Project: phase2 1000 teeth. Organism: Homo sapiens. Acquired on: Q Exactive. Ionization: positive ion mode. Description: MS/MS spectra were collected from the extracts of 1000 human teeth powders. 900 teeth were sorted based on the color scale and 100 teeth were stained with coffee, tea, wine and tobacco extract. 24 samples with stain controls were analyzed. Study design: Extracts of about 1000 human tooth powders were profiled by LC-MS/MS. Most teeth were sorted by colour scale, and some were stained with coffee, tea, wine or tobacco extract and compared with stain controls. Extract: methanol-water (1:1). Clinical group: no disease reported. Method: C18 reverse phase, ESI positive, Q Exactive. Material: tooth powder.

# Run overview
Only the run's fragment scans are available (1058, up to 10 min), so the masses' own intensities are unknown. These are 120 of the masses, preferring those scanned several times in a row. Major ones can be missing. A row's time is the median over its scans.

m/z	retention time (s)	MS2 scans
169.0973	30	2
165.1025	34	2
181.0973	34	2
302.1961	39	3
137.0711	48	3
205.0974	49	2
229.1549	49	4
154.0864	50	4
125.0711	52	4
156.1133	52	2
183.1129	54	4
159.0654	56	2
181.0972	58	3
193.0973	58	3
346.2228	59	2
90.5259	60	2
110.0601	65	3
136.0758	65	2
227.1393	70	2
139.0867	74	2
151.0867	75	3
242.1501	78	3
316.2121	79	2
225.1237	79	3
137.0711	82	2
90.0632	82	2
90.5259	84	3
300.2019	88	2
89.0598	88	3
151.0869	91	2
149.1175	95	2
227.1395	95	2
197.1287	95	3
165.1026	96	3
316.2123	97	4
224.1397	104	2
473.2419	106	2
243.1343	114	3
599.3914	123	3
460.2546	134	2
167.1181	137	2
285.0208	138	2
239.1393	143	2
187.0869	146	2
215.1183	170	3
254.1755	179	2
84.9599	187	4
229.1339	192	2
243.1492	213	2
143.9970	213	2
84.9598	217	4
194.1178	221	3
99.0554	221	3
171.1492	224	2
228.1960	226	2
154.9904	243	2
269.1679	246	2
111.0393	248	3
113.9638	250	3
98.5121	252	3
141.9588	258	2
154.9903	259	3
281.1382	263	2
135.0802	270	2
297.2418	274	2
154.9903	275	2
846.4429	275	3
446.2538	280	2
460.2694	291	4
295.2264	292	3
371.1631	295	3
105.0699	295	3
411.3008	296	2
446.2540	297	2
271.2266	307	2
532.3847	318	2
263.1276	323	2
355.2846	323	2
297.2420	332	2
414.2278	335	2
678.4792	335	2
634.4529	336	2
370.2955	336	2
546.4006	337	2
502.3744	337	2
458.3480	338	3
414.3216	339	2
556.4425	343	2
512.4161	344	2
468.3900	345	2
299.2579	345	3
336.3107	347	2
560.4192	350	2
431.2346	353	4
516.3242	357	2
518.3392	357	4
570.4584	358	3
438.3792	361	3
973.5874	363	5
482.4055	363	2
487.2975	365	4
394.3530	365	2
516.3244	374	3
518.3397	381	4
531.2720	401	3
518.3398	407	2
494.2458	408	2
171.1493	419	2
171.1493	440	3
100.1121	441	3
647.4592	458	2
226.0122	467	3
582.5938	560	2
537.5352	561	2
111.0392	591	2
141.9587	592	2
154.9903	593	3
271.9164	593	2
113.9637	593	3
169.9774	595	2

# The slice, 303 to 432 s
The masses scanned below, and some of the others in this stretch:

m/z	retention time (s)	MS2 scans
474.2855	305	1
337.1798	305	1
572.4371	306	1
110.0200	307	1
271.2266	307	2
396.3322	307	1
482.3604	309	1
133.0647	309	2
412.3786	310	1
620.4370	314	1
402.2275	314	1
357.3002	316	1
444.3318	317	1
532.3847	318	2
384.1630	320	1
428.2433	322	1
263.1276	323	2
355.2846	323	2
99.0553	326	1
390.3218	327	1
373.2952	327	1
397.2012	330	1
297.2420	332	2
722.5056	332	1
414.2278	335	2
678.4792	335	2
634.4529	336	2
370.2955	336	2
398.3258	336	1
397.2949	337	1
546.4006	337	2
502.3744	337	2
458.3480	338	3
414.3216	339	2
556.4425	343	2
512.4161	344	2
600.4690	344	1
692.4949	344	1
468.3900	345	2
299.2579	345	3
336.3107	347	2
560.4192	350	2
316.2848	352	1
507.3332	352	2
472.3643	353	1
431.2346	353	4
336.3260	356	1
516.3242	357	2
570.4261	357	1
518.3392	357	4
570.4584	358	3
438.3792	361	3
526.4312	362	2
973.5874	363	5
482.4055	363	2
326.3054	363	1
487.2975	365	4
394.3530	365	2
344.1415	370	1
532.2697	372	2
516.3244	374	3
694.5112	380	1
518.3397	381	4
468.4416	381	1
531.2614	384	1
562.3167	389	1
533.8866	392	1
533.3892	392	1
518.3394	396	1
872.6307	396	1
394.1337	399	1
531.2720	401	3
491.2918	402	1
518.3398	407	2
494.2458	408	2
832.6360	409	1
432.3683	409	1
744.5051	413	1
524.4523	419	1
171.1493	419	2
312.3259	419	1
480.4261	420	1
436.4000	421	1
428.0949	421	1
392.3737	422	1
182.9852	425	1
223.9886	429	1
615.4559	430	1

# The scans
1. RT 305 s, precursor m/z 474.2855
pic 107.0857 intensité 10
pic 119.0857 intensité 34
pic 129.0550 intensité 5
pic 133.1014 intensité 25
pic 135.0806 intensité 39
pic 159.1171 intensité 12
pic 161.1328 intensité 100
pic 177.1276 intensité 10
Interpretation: Ion C27H40NO6+, likely [M+NH4]+ of C27H36O6; structure open. (p = 0.82).
Peak assignments: 107.0857 C8H11+; 119.0857 C9H11+; 129.0550 C6H9O3+; 133.1014 C10H13+; 135.0806 C9H11O+; 159.1171 C12H15+; 161.1328 C12H17+; 177.1276 C12H17O+

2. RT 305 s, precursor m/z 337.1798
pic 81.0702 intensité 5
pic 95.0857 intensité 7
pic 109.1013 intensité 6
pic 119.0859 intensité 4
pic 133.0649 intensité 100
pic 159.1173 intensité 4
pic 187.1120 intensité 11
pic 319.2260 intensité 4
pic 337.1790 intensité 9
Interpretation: Best ion formula, uncertain: C22H25O3+. (p = 0.69).
Peak assignments: 81.0702 C6H9+; 95.0857 C7H11+; 109.1013 C8H13+; 119.0859 C9H11+; 133.0649 C9H9O+; 159.1173 C12H15+; 187.1120 C13H15O+; 337.1790 C22H25O3+ precursor

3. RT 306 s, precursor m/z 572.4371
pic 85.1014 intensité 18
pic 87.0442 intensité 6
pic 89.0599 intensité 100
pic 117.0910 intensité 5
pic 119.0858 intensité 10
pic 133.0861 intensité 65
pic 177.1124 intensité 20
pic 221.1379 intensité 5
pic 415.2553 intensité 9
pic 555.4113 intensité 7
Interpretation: Tentatively CCCCCCCCCCOCCOCCOCCOCCOCCOCCOCCOCCOCCO or a related isomer (C28H58O10, [M+NH4]+). (p = 0.51). Class: Organooxygen compounds.
Peak assignments: 85.1014 C6H13+; 87.0442 C4H7O2+; 89.0599 C4H9O2+; 117.0910 C6H13O2+; 119.0858 C9H11+; 133.0861 C6H13O3+; 177.1124 C8H17O4+; 221.1379 C10H21O5+; 415.2553 C18H39O10+; 555.4113 C28H59O10+ (loss of NH3)

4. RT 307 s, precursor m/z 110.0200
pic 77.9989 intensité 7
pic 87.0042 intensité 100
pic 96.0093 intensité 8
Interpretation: Likely inorganic or metal-containing ion. (p = 0.92)

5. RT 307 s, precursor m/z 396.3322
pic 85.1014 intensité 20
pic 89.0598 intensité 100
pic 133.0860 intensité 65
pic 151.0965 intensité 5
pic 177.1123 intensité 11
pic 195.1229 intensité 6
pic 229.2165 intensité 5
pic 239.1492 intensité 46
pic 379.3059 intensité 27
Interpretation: Tentatively 2-[2-[2-[2-(2-decoxyethoxy)ethoxy]ethoxy]ethoxy]ethanol, CCCCCCCCCCOCCOCCOCCOCCOCCO or a related isomer (C20H42O6, [M+NH4]+). (p = 0.51).
Peak assignments: 85.1014 C6H13+; 89.0598 C4H9O2+; 133.0860 C6H13O3+; 151.0965 C6H15O4+; 177.1123 C8H17O4+; 195.1229 C8H19O5+; 239.1492 C10H23O6+; 379.3059 C20H43O6+ (loss of NH3)

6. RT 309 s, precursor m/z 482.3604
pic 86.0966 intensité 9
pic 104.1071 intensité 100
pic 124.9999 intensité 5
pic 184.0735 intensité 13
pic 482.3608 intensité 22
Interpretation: Likely the lipid LPC O-16:0 (C24H52NO6P, [M+H]+). (p = 0.84).
Peak assignments: 86.0966 C5H12N+; 104.1071 C5H14NO+; 124.9999 C2H6O4P+; 184.0735 C5H15NO4P+; 482.3608 C24H53NO6P+ precursor

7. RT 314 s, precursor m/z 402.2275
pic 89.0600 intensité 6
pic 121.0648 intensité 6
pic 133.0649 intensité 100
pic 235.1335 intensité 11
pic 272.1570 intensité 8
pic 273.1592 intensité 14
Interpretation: Ion C23H32NO5+, likely [M+NH4]+ of C23H28O5; structure open. (p = 0.92).
Peak assignments: 121.0648 C8H9O+; 133.0649 C9H9O+; 235.1335 C14H19O3+

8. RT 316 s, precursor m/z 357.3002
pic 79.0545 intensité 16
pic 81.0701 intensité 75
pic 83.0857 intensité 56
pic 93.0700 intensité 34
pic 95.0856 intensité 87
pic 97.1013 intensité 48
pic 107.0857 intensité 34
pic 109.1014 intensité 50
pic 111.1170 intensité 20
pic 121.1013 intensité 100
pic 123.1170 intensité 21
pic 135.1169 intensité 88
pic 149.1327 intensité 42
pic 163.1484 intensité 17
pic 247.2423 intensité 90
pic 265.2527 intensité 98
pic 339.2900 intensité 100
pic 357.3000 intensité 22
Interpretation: [M+H]+ of MG 18:1, C21H40O4; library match, given at the level the spectrum supports.
Peak assignments: 81.0701 C6H9+; 83.0857 C6H11+; 93.0700 C7H9+; 95.0856 C7H11+; 97.1013 C7H13+; 107.0857 C8H11+; 109.1014 C8H13+; 111.1170 C8H15+; 121.1013 C9H13+; 123.1170 C9H15+; 135.1169 C10H15+; 149.1327 C11H17+; 163.1484 C12H19+; 247.2423 C18H31+; 265.2527 C18H33O+ (loss of C3H8O3); 339.2900 C21H39O3+ (loss of H2O); 357.3000 C21H41O4+ precursor

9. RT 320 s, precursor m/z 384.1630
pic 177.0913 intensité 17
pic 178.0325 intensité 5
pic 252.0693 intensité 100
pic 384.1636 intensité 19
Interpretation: Ion C22H26NO3S+, likely [M+H]+ of C22H25NO3S; structure open. (p = 0.92).
Peak assignments: 177.0913 C11H13O2+; 178.0325 C9H8NOS+; 252.0693 C12H14NO3S+; 384.1636 C22H26NO3S+ precursor

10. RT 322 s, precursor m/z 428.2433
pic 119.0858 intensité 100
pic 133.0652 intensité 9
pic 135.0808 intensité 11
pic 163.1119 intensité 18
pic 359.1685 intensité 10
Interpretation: Best ion formula, uncertain: C25H34NO5+. Another ion of the same compound would help confirm this. (p = 0.85).
Peak assignments: 119.0858 C9H11+; 133.0652 C9H9O+; 135.0808 C9H11O+; 163.1119 C11H15O+

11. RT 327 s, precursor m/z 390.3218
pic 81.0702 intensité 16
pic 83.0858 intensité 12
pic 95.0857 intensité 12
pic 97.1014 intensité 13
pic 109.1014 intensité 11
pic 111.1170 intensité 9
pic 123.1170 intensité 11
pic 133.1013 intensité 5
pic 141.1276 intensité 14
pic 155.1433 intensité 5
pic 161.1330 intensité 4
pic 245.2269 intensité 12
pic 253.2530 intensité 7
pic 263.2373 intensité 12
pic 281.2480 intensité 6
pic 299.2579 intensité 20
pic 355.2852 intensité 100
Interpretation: Composition C21H44NO5+; not identified further. (p = 1.00).
Peak assignments: 81.0702 C6H9+; 83.0858 C6H11+; 95.0857 C7H11+; 97.1014 C7H13+; 109.1014 C8H13+; 111.1170 C8H15+; 123.1170 C9H15+; 133.1013 C10H13+; 141.1276 C9H17O+; 155.1433 C10H19O+; 161.1330 C12H17+; 245.2269 C18H29+; 253.2530 C17H33O+; 263.2373 C18H31O+; 281.2480 C18H33O2+; 299.2579 C18H35O3+ (loss of C3H9NO2); 355.2852 C21H39O4+ (loss of H2O + NH3)

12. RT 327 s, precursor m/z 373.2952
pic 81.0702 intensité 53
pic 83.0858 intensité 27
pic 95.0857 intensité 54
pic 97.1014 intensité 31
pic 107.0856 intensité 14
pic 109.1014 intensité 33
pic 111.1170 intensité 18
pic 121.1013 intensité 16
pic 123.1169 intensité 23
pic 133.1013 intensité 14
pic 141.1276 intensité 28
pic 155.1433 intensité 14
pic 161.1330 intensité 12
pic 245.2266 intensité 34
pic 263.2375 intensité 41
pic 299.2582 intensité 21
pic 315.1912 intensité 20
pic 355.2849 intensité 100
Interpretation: Tentatively the lipid MG 18:1;O (C21H40O5, [M+H]+). (p = 0.69).
Peak assignments: 81.0702 C6H9+; 83.0858 C6H11+; 95.0857 C7H11+; 97.1014 C7H13+; 107.0856 C8H11+; 109.1014 C8H13+; 111.1170 C8H15+; 121.1013 C9H13+; 123.1169 C9H15+; 133.1013 C10H13+; 141.1276 C9H17O+; 155.1433 C10H19O+; 161.1330 C12H17+; 245.2266 C18H29+; 263.2375 C18H31O+; 299.2582 C18H35O3+ (loss of C3H6O2); 355.2849 C21H39O4+ (loss of H2O)

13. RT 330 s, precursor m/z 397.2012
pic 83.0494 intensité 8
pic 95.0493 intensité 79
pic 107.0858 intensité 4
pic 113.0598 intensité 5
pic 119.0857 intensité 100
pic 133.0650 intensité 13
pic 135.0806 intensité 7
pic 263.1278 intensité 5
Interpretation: Best ion formula, uncertain: C24H29O5+. (p = 0.83).
Peak assignments: 83.0494 C5H7O+; 95.0493 C6H7O+; 107.0858 C8H11+; 113.0598 C6H9O2+; 119.0857 C9H11+; 133.0650 C9H9O+; 135.0806 C9H11O+; 263.1278 C15H19O4+

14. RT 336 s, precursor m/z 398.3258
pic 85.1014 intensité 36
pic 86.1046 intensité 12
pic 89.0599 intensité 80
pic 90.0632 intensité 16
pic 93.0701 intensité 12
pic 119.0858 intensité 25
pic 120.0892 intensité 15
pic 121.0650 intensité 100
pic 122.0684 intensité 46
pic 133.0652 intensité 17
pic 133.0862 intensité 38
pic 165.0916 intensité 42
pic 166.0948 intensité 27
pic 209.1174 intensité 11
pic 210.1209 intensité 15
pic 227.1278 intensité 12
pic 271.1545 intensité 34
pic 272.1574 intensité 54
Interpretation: Ion C23H44NO4+, likely [M+NH4]+ of C23H40O4; structure open. (p = 0.85). Class: Phenol ethers.
Peak assignments: 85.1014 C6H13+; 93.0701 C7H9+; 119.0858 C9H11+; 121.0650 C8H9O+; 133.0652 C9H9O+; 165.0916 C10H13O2+; 209.1174 C12H17O3+; 227.1278 C12H19O4+

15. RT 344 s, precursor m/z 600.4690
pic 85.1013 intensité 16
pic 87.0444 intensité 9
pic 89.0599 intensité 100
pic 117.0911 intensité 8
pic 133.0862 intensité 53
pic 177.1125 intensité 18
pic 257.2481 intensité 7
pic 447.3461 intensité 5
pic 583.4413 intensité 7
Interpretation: Ion C30H66NO10+, likely [M+NH4]+ of C30H62O10; structure open. (p = 0.97). Class: Organooxygen compounds.
Ranked candidates for C30H62O10 [M+NH4]+: 51% CCCCCCCCCCOCC(C)OCC(C)OCCOCCOCCOCCOCCOCCOCCO; 3% Polidocanol, CCCCCCCCCCCCOCCOCCOCCOCCOCCOCCOCCOCCOCCO; 46% not listed
Peak assignments: 85.1013 C6H13+; 87.0444 C4H7O2+; 89.0599 C4H9O2+; 117.0911 C6H13O2+; 133.0862 C6H13O3+; 177.1125 C8H17O4+; 257.2481 C16H33O2+; 583.4413 C30H63O10+ (loss of NH3)

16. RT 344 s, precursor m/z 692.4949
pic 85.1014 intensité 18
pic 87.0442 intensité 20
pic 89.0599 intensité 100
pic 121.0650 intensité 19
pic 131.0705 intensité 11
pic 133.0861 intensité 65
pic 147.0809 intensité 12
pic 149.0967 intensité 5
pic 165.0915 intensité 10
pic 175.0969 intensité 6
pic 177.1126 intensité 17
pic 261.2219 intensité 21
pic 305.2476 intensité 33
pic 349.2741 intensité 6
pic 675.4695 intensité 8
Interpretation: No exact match. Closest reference: Nonoxynol-9, CCCCCCCCCc1ccc(OCCOCCOCCOCCOCCOCCOCCOCCOCCO)cc1 ([M+NH4]+ 634.4525), shifted by +58.0419 (+C3H6O). Formula C36H66O11, [M+NH4]+. The link is tentative.
Peak assignments: 85.1014 C6H13+; 87.0442 C4H7O2+; 89.0599 C4H9O2+; 121.0650 C8H9O+; 131.0705 C6H11O3+; 133.0861 C6H13O3+; 147.0809 C10H11O+; 149.0967 C10H13O+; 165.0915 C10H13O2+; 175.0969 C8H15O4+; 177.1126 C8H17O4+; 305.2476 C20H33O2+; 349.2741 C22H37O3+; 675.4695 C36H67O11+ (loss of NH3)

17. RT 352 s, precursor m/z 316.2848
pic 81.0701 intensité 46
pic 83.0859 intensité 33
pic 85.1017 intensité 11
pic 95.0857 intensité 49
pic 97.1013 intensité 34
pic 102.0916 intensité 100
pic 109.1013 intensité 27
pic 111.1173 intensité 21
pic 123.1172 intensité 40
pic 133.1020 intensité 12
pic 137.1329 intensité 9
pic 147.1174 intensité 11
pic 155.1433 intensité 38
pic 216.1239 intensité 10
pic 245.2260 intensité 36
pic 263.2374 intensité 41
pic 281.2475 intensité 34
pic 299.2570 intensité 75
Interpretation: Composition C18H38NO3+; not identified further. A better scan would help confirm this. (p = 0.90).
Peak assignments: 81.0701 C6H9+; 83.0859 C6H11+; 85.1017 C6H13+; 95.0857 C7H11+; 97.1013 C7H13+; 102.0916 C5H12NO+; 109.1013 C8H13+; 111.1173 C8H15+; 123.1172 C9H15+; 133.1020 C10H13+; 137.1329 C10H17+; 147.1174 C11H15+; 155.1433 C10H19O+; 245.2260 C18H29+; 263.2374 C18H31O+ (loss of 2 H2O + NH3); 281.2475 C18H33O2+ (loss of H2O + NH3)

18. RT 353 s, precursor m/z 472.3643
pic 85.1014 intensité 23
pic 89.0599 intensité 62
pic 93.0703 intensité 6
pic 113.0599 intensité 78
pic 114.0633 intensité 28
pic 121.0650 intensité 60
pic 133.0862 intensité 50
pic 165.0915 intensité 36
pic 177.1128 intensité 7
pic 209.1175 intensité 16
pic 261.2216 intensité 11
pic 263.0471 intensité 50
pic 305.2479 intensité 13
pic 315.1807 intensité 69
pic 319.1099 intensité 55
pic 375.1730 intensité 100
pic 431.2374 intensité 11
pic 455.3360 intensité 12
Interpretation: Ion C26H50NO6+, likely [M+NH4]+ of C26H46O6; structure open. (p = 0.97).
Peak assignments: 85.1014 C6H13+; 93.0703 C7H9+; 113.0599 C6H9O2+; 121.0650 C8H9O+; 165.0915 C10H13O2+; 209.1175 C12H17O3+; 315.1807 C16H27O6+; 455.3360 C26H47O6+ (loss of NH3)

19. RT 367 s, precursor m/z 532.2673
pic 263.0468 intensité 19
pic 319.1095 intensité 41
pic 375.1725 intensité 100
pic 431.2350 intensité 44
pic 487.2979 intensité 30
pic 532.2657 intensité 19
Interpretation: Best ion formula, uncertain: C30H39NNaO6+. Another ion of the same compound would help confirm this.

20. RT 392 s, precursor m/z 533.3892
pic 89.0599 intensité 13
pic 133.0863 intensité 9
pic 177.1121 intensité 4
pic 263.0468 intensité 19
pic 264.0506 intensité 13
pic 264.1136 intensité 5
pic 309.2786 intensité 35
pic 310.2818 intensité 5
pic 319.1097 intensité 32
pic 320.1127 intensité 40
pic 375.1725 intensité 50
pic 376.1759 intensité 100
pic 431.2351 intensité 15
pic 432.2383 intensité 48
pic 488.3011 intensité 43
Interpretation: By mass alone: 133.0863 C6H13O3+, 89.0599 C4H9O2+.

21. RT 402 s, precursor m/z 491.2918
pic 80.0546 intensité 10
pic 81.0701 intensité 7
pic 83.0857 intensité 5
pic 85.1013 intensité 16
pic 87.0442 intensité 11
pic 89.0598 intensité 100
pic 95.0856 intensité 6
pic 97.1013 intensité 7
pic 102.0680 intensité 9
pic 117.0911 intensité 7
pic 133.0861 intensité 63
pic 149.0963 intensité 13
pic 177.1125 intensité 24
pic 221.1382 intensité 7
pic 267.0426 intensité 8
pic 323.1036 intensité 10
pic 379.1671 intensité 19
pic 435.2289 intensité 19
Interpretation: Ion C28H44O5P+, likely [M+H]+ of C28H43O5P; structure open. A better scan would help confirm this. (p = 0.89).
Peak assignments: 81.0701 C6H9+; 83.0857 C6H11+; 85.1013 C6H13+; 87.0442 C4H7O2+; 95.0856 C7H11+; 97.1013 C7H13+; 117.0911 C6H13O2+; 149.0963 C10H13O+; 267.0426 C12H12O5P+; 323.1036 C16H20O5P+; 379.1671 C20H28O5P+; 435.2289 C24H36O5P+ (loss of C4H8)

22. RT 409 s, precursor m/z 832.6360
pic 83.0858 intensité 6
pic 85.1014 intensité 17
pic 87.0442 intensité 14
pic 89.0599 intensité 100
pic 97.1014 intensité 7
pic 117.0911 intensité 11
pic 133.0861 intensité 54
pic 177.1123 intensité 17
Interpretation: Tentatively CCCCCCCCCCCCCCCCOCCOCCOCCOCCOCCOCCOCCOCCOCCOCCOCCOCCOCCO or a related isomer (C42H86O14, [M+NH4]+). (p = 0.52). Class: Organooxygen compounds.
Peak assignments: 83.0858 C6H11+; 85.1014 C6H13+; 87.0442 C4H7O2+; 89.0599 C4H9O2+; 97.1014 C7H13+; 117.0911 C6H13O2+; 133.0861 C6H13O3+; 177.1123 C8H17O4+

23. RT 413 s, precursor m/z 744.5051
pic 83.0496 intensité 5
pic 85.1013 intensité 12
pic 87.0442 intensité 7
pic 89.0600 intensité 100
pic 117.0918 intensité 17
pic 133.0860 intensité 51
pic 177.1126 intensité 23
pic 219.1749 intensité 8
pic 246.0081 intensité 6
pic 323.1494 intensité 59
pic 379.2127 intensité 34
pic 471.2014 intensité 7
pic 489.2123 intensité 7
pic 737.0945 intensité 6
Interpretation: Ranked ion formulas (unconfirmed): C43H70NO9+, score 0.77. If right, neutral C43H69NO9, [M+H]+. Under C43H70NO9+: fragment formulas: 489.2123 C26H33O9+, 379.2127 C21H31O6+, 323.1494 C17H23O6+, 219.1749 C15H23O+, 117.0918 C6H13O2+, 87.0442 C4H7O2+, 85.1013 C6H13+, 83.0496 C5H7O+.

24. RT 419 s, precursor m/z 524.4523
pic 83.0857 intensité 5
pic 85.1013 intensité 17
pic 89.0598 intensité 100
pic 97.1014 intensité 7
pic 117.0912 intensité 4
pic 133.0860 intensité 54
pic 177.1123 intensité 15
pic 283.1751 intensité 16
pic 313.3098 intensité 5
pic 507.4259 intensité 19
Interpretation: Tentatively CCCCCCCCCCCCCCCCOCCOCCOCCOCCOCCOCCO or a related isomer (C28H58O7, [M+NH4]+). (p = 0.57).
Peak assignments: 83.0857 C6H11+; 85.1013 C6H13+; 97.1014 C7H13+; 117.0912 C6H13O2+; 283.1751 C12H27O7+; 507.4259 C28H59O7+ (loss of NH3)

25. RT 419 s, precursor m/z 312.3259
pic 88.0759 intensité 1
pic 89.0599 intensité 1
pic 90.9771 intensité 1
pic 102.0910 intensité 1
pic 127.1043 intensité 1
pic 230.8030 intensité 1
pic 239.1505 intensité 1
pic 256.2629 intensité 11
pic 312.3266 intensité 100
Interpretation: Ion C20H42NO+, likely [M+H]+ of C20H41NO; structure open. (p = 0.98).
Ranked candidates for C20H41NO [M+H]+: 10% Palmitamide, N-isobutyl-, CCCCCCCCCCCCCCCC(=O)NCC(C)C; 5% N-butylhexadecanamide, CCCCCCCCCCCCCCCC(=O)NCCCC; 85% not listed
Peak assignments: 88.0759 C4H10NO+; 102.0910 C5H12NO+; 256.2629 C16H34NO+ (loss of C4H8); 312.3266 C20H42NO+ precursor

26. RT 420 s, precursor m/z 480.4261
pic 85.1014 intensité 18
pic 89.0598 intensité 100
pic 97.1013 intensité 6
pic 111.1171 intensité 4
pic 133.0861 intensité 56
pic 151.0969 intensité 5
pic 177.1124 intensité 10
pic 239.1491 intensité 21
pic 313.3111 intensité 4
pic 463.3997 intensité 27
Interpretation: Tentatively 2-[2-[2-[2-(2-hexadecoxyethoxy)ethoxy]ethoxy]ethoxy]ethanol, CCCCCCCCCCCCCCCCOCCOCCOCCOCCOCCO or a related isomer (C26H54O6, [M+NH4]+). (p = 0.69). Class: Organooxygen compounds.
Peak assignments: 85.1014 C6H13+; 97.1013 C7H13+; 111.1171 C8H15+; 151.0969 C6H15O4+; 239.1491 C10H23O6+; 463.3997 C26H55O6+ (loss of NH3)

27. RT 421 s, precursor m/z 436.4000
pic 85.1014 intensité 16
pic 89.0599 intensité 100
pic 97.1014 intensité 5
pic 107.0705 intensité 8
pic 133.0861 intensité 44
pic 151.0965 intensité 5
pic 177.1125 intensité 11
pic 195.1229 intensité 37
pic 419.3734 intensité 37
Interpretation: Likely 2-[2-[2-(2-hexadecoxyethoxy)ethoxy]ethoxy]ethanol, CCCCCCCCCCCCCCCCOCCOCCOCCOCCO or a close isomer (C24H50O5, [M+NH4]+). (p = 0.73). Class: Organooxygen compounds.
Peak assignments: 85.1014 C6H13+; 97.1014 C7H13+; 107.0705 C4H11O3+; 151.0965 C6H15O4+; 195.1229 C8H19O5+; 419.3734 C24H51O5+ (loss of NH3)

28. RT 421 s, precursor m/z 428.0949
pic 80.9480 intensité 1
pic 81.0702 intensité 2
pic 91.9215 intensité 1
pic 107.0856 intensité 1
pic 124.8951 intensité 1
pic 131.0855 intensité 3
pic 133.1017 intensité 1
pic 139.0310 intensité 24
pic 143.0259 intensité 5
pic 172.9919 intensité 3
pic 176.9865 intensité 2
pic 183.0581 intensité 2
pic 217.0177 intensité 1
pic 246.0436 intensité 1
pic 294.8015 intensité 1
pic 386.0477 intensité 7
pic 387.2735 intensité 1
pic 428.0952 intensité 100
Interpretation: Precursor loses C3H6 to 386.0477. By mass alone: 133.1017 C10H13+, 131.0855 C10H11+, 81.0702 C6H9+.

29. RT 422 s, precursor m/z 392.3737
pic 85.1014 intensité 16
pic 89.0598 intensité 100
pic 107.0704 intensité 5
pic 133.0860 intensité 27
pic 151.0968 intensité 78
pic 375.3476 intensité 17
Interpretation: Likely 2-[2-(2-hexadecoxyethoxy)ethoxy]ethanol, CCCCCCCCCCCCCCCCOCCOCCOCCO or a close isomer (C22H46O4, [M+NH4]+). (p = 0.71). Class: Organooxygen compounds.
Peak assignments: 85.1014 C6H13+; 107.0704 C4H11O3+; 151.0968 C6H15O4+; 375.3476 C22H47O4+ (loss of NH3)

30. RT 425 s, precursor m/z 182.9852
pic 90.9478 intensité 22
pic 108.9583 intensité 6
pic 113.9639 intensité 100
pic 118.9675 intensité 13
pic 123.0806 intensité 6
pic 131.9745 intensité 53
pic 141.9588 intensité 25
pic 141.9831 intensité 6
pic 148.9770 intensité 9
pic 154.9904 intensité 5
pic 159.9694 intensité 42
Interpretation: Likely inorganic or metal-containing ion. (p = 0.80)

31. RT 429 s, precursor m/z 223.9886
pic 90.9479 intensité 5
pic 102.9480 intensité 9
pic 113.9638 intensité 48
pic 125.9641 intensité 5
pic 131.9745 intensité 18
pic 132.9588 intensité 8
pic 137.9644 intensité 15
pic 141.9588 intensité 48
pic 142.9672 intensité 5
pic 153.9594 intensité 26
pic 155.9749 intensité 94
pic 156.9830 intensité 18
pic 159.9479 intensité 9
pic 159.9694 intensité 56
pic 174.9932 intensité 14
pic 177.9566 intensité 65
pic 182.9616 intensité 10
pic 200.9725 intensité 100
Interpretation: Likely inorganic or metal-containing ion. (p = 0.80)

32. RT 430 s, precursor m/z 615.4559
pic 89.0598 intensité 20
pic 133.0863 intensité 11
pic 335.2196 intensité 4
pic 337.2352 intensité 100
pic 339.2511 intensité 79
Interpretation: Ion C36H64NaO6+, likely [M+Na]+ of C36H64O6; structure open. (p = 0.89).
Peak assignments: 335.2196 C18H32NaO4+; 337.2352 C18H34NaO4+; 339.2511 C18H36NaO4+

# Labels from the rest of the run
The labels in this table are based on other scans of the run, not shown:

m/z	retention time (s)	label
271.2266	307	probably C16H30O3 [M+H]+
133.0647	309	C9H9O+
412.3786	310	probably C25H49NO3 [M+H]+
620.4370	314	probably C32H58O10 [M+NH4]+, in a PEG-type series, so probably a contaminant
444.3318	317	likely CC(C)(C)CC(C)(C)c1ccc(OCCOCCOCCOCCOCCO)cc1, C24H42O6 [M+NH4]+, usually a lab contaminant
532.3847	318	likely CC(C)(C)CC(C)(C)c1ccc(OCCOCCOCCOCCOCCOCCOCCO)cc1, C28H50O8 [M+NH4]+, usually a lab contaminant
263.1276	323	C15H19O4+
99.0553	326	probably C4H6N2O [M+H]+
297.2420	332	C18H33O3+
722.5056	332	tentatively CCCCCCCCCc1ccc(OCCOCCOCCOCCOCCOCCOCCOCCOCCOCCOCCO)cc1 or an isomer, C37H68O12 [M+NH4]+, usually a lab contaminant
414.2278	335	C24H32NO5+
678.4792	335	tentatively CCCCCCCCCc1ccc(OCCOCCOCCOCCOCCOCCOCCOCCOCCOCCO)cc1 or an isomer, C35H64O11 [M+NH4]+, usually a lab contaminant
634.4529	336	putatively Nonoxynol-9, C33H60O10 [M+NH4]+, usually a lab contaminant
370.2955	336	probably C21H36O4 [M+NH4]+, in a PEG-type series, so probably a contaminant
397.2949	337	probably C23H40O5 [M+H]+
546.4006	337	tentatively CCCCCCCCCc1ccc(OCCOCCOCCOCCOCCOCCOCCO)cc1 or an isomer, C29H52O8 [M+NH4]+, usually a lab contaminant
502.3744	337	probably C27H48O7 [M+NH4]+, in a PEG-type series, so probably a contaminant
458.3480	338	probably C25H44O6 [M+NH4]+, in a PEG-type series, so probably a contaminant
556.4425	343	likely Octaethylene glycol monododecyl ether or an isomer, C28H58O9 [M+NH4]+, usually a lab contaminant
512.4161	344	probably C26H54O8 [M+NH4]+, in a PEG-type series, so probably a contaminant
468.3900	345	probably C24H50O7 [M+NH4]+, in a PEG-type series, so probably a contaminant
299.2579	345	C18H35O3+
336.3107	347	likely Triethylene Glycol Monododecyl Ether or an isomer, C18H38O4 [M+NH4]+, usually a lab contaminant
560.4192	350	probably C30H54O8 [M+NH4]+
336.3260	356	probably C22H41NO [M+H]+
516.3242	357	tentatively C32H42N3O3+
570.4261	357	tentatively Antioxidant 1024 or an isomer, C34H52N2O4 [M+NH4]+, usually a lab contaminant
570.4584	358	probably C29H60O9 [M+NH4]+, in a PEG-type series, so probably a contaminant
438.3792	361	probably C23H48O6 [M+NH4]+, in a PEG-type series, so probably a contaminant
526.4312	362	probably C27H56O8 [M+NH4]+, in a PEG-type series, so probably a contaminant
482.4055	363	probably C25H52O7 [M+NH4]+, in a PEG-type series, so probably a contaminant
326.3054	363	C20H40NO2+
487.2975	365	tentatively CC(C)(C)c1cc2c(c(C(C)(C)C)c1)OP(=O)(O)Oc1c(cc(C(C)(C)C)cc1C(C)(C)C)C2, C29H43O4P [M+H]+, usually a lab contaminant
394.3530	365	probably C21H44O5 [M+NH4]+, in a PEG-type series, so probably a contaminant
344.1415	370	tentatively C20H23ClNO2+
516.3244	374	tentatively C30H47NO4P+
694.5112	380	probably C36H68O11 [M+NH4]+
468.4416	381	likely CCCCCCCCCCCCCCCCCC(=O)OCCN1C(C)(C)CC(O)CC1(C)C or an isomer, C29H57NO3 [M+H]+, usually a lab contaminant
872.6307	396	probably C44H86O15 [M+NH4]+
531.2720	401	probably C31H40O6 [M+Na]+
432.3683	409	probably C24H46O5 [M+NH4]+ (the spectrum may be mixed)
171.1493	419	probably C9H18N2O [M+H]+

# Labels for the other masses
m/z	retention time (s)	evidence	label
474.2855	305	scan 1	probably C27H36O6 [M+NH4]+
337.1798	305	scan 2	tentatively C22H25O3+
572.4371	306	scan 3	tentatively CCCCCCCCCCOCCOCCOCCOCCOCCOCCOCCOCCOCCO or an isomer, C28H58O10 [M+NH4]+, usually a lab contaminant
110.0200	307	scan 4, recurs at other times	probably an inorganic or metal-containing ion (perhaps background, or a peak's tail)
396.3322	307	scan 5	tentatively 2-[2-[2-[2-(2-decoxyethoxy)ethoxy]ethoxy]ethoxy]ethanol or an isomer, C20H42O6 [M+NH4]+, usually a lab contaminant
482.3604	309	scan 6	likely LPC O-16:0, C24H52NO6P [M+H]+
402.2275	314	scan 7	probably C23H28O5 [M+NH4]+
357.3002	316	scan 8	putatively MG 18:1, C21H40O4 [M+H]+
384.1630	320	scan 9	probably C22H25NO3S [M+H]+
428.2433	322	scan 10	tentatively C25H34NO5+
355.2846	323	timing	probably [M+H-H2O]+ of the molecule that gives 373.2952 (tentatively MG 18:1;O)
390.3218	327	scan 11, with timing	probably [M+NH4]+ of the molecule that gives 373.2952 (tentatively MG 18:1;O)
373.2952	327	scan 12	tentatively MG 18:1;O, C21H40O5 [M+H]+
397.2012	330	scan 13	tentatively C24H29O5+
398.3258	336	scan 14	probably C23H40O4 [M+NH4]+
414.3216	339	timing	probably [M+NH4]+ of the molecule that gives 397.2949 (C23H40O5)
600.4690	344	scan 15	probably C30H62O10 [M+NH4]+, in a PEG-type series, so probably a contaminant
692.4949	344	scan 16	probably C36H66O11 [M+NH4]+
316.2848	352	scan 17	probably C18H38NO3+
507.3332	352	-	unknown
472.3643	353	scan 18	probably C26H46O6 [M+NH4]+
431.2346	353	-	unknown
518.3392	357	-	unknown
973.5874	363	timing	probably [2M+H]+ of the molecule that gives 487.2975 (C29H43O4P), usually a lab contaminant
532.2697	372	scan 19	tentatively C30H39NNaO6+
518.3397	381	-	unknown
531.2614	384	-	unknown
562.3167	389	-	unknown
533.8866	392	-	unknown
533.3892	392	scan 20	unknown
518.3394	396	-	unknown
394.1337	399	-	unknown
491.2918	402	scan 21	probably C28H43O5P [M+H]+
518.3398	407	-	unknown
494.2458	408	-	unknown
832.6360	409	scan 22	tentatively CCCCCCCCCCCCCCCCOCCOCCOCCOCCOCCOCCOCCOCCOCCOCCOCCOCCOCCO or an isomer, C42H86O14 [M+NH4]+, usually a lab contaminant
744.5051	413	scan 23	unknown
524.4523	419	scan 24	tentatively CCCCCCCCCCCCCCCCOCCOCCOCCOCCOCCOCCO or an isomer, C28H58O7 [M+NH4]+, usually a lab contaminant
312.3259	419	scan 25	probably C20H41NO [M+H]+
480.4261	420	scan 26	tentatively 2-[2-[2-[2-(2-hexadecoxyethoxy)ethoxy]ethoxy]ethoxy]ethanol or an isomer, C26H54O6 [M+NH4]+, usually a lab contaminant
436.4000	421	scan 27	likely 2-[2-[2-(2-hexadecoxyethoxy)ethoxy]ethoxy]ethanol or an isomer, C24H50O5 [M+NH4]+, usually a lab contaminant
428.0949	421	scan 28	unknown
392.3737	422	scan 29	likely 2-[2-(2-hexadecoxyethoxy)ethoxy]ethanol or an isomer, C22H46O4 [M+NH4]+, usually a lab contaminant
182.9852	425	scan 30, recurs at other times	probably an inorganic or metal-containing ion (perhaps background, or a peak's tail)
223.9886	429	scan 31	probably an inorganic or metal-containing ion
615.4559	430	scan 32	probably C36H64O6 [M+Na]+

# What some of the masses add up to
- At 327 s, 3 masses probably come from one molecule, tentatively MG 18:1;O (C21H40O5): 373.2952 [M+H]+, 390.3218 [M+NH4]+ and 355.2846 [M+H-H2O]+.
- At 337 s, 2 masses probably come from one molecule, C23H40O5: 397.2949 [M+H]+ and 414.3216 [M+NH4]+.
- At 365 s, 2 masses probably come from one molecule, tentatively CC(C)(C)c1cc2c(c(C(C)(C)C)c1)OP(=O)(O)Oc1c(cc(C(C)(C)C)cc1C(C)(C)C)C2 (C29H43O4P), usually a lab contaminant: 487.2975 [M+H]+ and 973.5874 [2M+H]+.